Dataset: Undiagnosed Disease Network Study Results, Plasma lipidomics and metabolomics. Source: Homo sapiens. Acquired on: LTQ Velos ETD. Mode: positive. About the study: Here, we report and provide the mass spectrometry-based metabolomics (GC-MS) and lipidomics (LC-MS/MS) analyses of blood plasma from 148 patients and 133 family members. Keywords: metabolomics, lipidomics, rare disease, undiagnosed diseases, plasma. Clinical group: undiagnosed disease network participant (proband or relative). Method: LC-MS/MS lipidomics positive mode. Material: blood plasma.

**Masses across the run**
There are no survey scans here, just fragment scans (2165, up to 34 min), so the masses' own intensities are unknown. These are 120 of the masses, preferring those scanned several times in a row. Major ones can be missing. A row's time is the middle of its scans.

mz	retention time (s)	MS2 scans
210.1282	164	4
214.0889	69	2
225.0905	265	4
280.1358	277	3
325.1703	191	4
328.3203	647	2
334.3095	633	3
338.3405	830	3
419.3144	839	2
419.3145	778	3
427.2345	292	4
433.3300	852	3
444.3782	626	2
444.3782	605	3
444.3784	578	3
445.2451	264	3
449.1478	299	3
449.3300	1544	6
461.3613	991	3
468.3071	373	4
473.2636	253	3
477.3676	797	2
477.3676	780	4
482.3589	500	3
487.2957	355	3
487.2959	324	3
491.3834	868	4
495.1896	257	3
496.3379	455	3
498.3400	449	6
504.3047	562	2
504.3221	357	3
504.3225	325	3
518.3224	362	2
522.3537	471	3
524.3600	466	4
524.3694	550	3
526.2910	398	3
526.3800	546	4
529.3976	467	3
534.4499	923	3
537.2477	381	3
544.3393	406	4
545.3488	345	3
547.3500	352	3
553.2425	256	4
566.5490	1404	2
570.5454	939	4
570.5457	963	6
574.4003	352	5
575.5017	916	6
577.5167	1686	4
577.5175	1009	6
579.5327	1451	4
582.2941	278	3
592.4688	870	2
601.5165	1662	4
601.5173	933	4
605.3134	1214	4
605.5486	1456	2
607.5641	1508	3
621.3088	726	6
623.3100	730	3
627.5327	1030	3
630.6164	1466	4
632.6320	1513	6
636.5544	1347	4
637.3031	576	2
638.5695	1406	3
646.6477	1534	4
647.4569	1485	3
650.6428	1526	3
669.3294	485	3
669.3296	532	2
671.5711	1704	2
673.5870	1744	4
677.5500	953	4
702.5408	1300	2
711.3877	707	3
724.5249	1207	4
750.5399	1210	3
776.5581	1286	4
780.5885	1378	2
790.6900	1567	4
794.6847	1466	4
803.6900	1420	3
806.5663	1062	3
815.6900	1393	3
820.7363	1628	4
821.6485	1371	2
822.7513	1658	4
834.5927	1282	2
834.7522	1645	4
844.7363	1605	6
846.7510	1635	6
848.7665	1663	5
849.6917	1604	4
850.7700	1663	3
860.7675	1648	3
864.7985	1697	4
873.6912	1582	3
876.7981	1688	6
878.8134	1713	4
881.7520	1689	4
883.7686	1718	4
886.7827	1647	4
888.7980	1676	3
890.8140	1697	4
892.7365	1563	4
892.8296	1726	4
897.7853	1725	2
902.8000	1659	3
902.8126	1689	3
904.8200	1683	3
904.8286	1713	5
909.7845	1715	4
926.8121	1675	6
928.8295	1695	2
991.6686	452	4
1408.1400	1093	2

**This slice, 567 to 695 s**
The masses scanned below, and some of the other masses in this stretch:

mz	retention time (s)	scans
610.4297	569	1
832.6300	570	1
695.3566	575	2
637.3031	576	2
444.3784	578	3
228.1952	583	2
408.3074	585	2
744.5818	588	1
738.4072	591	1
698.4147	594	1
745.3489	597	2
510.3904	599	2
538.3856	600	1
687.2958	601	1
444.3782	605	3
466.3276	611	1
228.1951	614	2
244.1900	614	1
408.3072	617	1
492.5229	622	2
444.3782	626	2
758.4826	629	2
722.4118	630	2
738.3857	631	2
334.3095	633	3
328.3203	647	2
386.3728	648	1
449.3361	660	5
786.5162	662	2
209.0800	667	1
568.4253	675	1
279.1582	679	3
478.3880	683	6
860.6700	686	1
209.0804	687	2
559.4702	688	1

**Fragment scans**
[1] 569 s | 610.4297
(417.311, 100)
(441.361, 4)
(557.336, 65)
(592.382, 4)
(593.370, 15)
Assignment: The ion is C34H60NO8+. This scan alone may not settle the call.

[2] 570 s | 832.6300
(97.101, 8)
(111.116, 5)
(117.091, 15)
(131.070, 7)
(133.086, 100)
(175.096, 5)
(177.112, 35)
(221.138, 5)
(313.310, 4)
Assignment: [M+NH4]+ of C42H86O14; a weak lead is CCCCCCCCCCCCCCCCOCCOCCOCCOCCOCCOCCOCCOCCOCCOCCOCCOCCOCCO or something close to it. Likely class: Organooxygen compounds.
Peak assignments:
  313.310 C20H41O2+
  221.138 C10H21O5+
  177.112 C8H17O4+
  175.096 C8H15O4+
  133.086 C6H13O3+
  131.070 C6H11O3+
  117.091 C6H13O2+
  111.116 C8H15+
  97.101 C7H13+

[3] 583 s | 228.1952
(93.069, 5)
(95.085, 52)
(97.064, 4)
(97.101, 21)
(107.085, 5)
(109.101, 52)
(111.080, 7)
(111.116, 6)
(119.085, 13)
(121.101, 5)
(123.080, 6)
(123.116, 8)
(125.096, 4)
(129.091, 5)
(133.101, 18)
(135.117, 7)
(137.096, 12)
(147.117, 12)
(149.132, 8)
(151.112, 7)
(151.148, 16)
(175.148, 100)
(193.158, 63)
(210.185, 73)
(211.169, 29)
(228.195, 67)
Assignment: The ion is C13H26NO2+. Likely class: Fatty Acyls.
Peak assignments:
  228.195 precursor
  211.169 C13H23O2+ loss of NH3
  210.185 C13H24NO+ loss of H2O
  193.158 C13H21O+ loss of H2O + NH3
  175.148 C13H19+ loss of 2 H2O + NH3
  151.148 C11H19+ loss of C2H7NO2
  151.112 C10H15O+
  149.132 C11H17+
  147.117 C11H15+
  135.117 C10H15+
  133.101 C10H13+
  129.091 C7H13O2+ loss of C6H13N
  125.096 C8H13O+
  123.116 C9H15+
  123.080 C8H11O+
  121.101 C9H13+
  119.085 C9H11+
  111.116 C8H15+
  111.080 C7H11O+
  109.101 C8H13+
  107.085 C8H11+
  97.101 C7H13+
  97.064 C6H9O+
  95.085 C7H11+
  93.069 C7H9+

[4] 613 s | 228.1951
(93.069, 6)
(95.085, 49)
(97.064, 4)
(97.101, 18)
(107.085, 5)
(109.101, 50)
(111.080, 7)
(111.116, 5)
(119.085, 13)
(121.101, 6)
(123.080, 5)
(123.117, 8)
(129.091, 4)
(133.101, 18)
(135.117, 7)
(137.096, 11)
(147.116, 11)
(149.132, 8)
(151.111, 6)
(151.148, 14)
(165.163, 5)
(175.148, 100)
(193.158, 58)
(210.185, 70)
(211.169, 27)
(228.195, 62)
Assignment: The ion is C13H26NO2+. Likely class: Fatty Acyls.
Peak assignments:
  228.195 precursor
  211.169 C13H23O2+ loss of NH3
  210.185 C13H24NO+ loss of H2O
  193.158 C13H21O+ loss of H2O + NH3
  175.148 C13H19+ loss of 2 H2O + NH3
  165.163 C12H21+ loss of CH5NO2
  151.148 C11H19+ loss of C2H7NO2
  151.111 C10H15O+
  149.132 C11H17+
  147.116 C11H15+
  135.117 C10H15+
  133.101 C10H13+
  129.091 C7H13O2+ loss of C6H13N
  123.117 C9H15+
  123.080 C8H11O+
  121.101 C9H13+
  119.085 C9H11+
  111.116 C8H15+
  111.080 C7H11O+
  109.101 C8H13+
  107.085 C8H11+
  97.101 C7H13+
  97.064 C6H9O+
  95.085 C7H11+
  93.069 C7H9+

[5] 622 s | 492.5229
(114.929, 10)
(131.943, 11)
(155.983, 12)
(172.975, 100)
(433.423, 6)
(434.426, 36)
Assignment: Likely inorganic or metal-containing ion.

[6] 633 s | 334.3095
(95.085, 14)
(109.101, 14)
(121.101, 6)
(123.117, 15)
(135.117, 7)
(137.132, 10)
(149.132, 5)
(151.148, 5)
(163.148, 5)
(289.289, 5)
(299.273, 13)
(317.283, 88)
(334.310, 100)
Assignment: The ion is C22H40NO+.
Peak assignments:
  334.310 precursor
  317.283 C22H37O+ loss of NH3
  299.273 C22H35+ loss of H2O + NH3
  289.289 C21H37+ loss of CH3NO
  163.148 C12H19+
  151.148 C11H19+
  149.132 C11H17+
  137.132 C10H17+
  135.117 C10H15+
  123.117 C9H15+
  121.101 C9H13+
  109.101 C8H13+
  95.085 C7H11+

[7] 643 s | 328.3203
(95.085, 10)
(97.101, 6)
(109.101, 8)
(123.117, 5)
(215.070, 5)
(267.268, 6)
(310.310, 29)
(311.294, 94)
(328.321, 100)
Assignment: [M+H]+ of C20H41NO2; probably NAE 18:0, CCCCCCCCCCCCCCCCCC(=O)NCCO or a near isomer. Likely class: Organonitrogen compounds.
Peak assignments:
  328.321 precursor
  311.294 C20H39O2+ loss of NH3
  310.310 C20H40NO+ loss of H2O
  267.268 C18H35O+ loss of C2H7NO
  123.117 C9H15+
  109.101 C8H13+
  97.101 C7H13+
  95.085 C7H11+

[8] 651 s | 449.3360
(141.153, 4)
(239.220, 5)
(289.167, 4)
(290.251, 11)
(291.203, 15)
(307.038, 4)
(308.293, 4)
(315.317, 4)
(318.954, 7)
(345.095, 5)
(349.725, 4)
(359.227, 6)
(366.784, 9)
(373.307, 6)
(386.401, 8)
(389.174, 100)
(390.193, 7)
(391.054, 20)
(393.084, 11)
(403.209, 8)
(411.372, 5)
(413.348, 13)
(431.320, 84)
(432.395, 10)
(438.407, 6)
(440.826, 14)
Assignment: Tentative composition C26H45N2O4+.

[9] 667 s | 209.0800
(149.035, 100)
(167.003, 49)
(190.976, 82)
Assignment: Tentative composition C11H13O4+. Much of the strong signal is not assigned to this ion.

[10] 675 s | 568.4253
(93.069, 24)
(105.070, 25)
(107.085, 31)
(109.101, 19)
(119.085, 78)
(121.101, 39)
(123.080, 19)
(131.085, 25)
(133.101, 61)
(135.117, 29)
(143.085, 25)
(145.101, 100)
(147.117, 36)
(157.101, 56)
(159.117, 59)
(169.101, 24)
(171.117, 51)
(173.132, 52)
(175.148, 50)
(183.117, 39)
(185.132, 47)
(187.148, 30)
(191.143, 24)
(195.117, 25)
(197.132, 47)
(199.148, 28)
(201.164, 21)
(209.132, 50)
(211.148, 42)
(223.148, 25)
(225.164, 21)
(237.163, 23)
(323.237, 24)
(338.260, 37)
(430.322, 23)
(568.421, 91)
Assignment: Small ions: 173.132 C13H17+, 171.117 C13H15+, 169.101 C13H13+, 159.117 C12H15+, 157.101 C12H13+, 147.117 C11H15+, 145.101 C11H13+, 143.085 C11H11+, 135.117 C10H15+, 133.101 C10H13+, 131.085 C10H11+, 123.080 C8H11O+, 121.101 C9H13+, 119.085 C9H11+, 109.101 C8H13+, 107.085 C8H11+, 105.070 C8H9+, 93.069 C7H9+. Formula candidates: C36H59NO2P+ 0.14. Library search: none.

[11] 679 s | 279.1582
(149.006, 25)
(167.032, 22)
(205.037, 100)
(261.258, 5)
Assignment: The ion is C16H23O4+. This scan alone may not settle the call. Much of the strong signal is not assigned to this ion.

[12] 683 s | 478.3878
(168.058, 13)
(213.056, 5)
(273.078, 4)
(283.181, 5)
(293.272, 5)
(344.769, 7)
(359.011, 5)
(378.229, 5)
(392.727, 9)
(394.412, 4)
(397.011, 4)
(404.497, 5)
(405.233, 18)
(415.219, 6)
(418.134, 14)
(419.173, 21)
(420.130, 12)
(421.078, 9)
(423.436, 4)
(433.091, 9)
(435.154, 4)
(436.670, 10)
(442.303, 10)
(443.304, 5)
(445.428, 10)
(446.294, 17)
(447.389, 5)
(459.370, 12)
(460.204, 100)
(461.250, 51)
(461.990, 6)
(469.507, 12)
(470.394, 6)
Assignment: Tentative composition C29H52NO4+. This scan alone may not settle the call. Much of the strong signal is not assigned to this ion.

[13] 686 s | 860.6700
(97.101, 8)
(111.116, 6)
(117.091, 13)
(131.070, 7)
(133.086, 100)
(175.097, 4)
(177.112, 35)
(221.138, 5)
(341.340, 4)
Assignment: Small ions: 133.086 C6H13O3+, 131.070 C6H11O3+, 117.091 C6H13O2+, 111.116 C8H15+, 97.101 C7H13+. No confident formula. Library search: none.

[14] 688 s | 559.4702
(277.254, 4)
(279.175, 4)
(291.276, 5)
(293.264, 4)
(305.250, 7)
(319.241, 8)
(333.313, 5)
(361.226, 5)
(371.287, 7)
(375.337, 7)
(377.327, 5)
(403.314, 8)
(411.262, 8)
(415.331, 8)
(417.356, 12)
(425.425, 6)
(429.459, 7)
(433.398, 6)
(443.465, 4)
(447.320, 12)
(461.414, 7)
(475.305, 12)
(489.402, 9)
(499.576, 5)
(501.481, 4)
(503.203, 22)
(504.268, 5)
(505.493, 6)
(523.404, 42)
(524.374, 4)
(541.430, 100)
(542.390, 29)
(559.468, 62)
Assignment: Tentative composition C36H63O4+. This scan alone may not settle the call. Much of the strong signal is not assigned to this ion.

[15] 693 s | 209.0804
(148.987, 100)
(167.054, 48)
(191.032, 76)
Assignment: Tentative composition C11H13O4+. This scan alone may not settle the call. Much of the strong signal is not assigned to this ion.

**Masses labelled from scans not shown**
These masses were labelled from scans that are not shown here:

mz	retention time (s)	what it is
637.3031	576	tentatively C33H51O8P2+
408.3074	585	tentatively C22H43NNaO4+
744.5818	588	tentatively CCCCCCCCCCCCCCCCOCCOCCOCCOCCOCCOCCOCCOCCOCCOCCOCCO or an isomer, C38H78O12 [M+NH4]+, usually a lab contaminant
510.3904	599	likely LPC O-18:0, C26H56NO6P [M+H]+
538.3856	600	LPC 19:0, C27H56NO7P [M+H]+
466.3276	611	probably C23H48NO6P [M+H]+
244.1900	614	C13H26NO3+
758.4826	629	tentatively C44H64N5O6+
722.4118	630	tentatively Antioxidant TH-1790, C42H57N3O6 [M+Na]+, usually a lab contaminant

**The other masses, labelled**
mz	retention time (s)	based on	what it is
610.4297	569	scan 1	probably C34H60NO8+
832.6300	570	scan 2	tentatively CCCCCCCCCCCCCCCCOCCOCCOCCOCCOCCOCCOCCOCCOCCOCCOCCOCCOCCO or an isomer, C42H86O14 [M+NH4]+, usually a lab contaminant
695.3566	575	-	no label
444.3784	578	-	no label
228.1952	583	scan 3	C13H26NO2+
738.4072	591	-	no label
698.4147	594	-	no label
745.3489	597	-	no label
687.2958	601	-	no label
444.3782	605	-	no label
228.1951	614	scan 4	C13H26NO2+
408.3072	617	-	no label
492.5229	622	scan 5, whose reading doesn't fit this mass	no label
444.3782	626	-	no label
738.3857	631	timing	probably [M+K]+ of the molecule that gives 722.4118 (tentatively Antioxidant TH-1790), usually a lab contaminant
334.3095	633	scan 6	C22H40NO+
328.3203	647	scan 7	likely NAE 18:0 or an isomer, C20H41NO2 [M+H]+
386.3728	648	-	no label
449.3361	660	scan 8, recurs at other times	tentatively C26H45N2O4+ (perhaps background, or a peak's tail)
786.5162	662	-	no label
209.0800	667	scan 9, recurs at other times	tentatively C11H13O4+ (the spectrum may be mixed) (perhaps background, or a peak's tail)
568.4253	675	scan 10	no label
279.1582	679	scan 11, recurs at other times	probably C16H23O4+ (the spectrum may be mixed) (perhaps background, or a peak's tail)
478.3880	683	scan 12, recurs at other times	tentatively C29H52NO4+ (the spectrum may be mixed) (perhaps background, or a peak's tail)
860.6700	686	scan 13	no label
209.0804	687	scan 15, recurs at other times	tentatively C11H13O4+ (the spectrum may be mixed) (perhaps background, or a peak's tail)
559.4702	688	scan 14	tentatively C36H63O4+ (the spectrum may be mixed)

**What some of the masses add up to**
- At 630 s, 2 masses probably come from one molecule, tentatively Antioxidant TH-1790 (C42H57N3O6), usually a lab contaminant: 722.4118 [M+Na]+ and 738.3857 [M+K]+.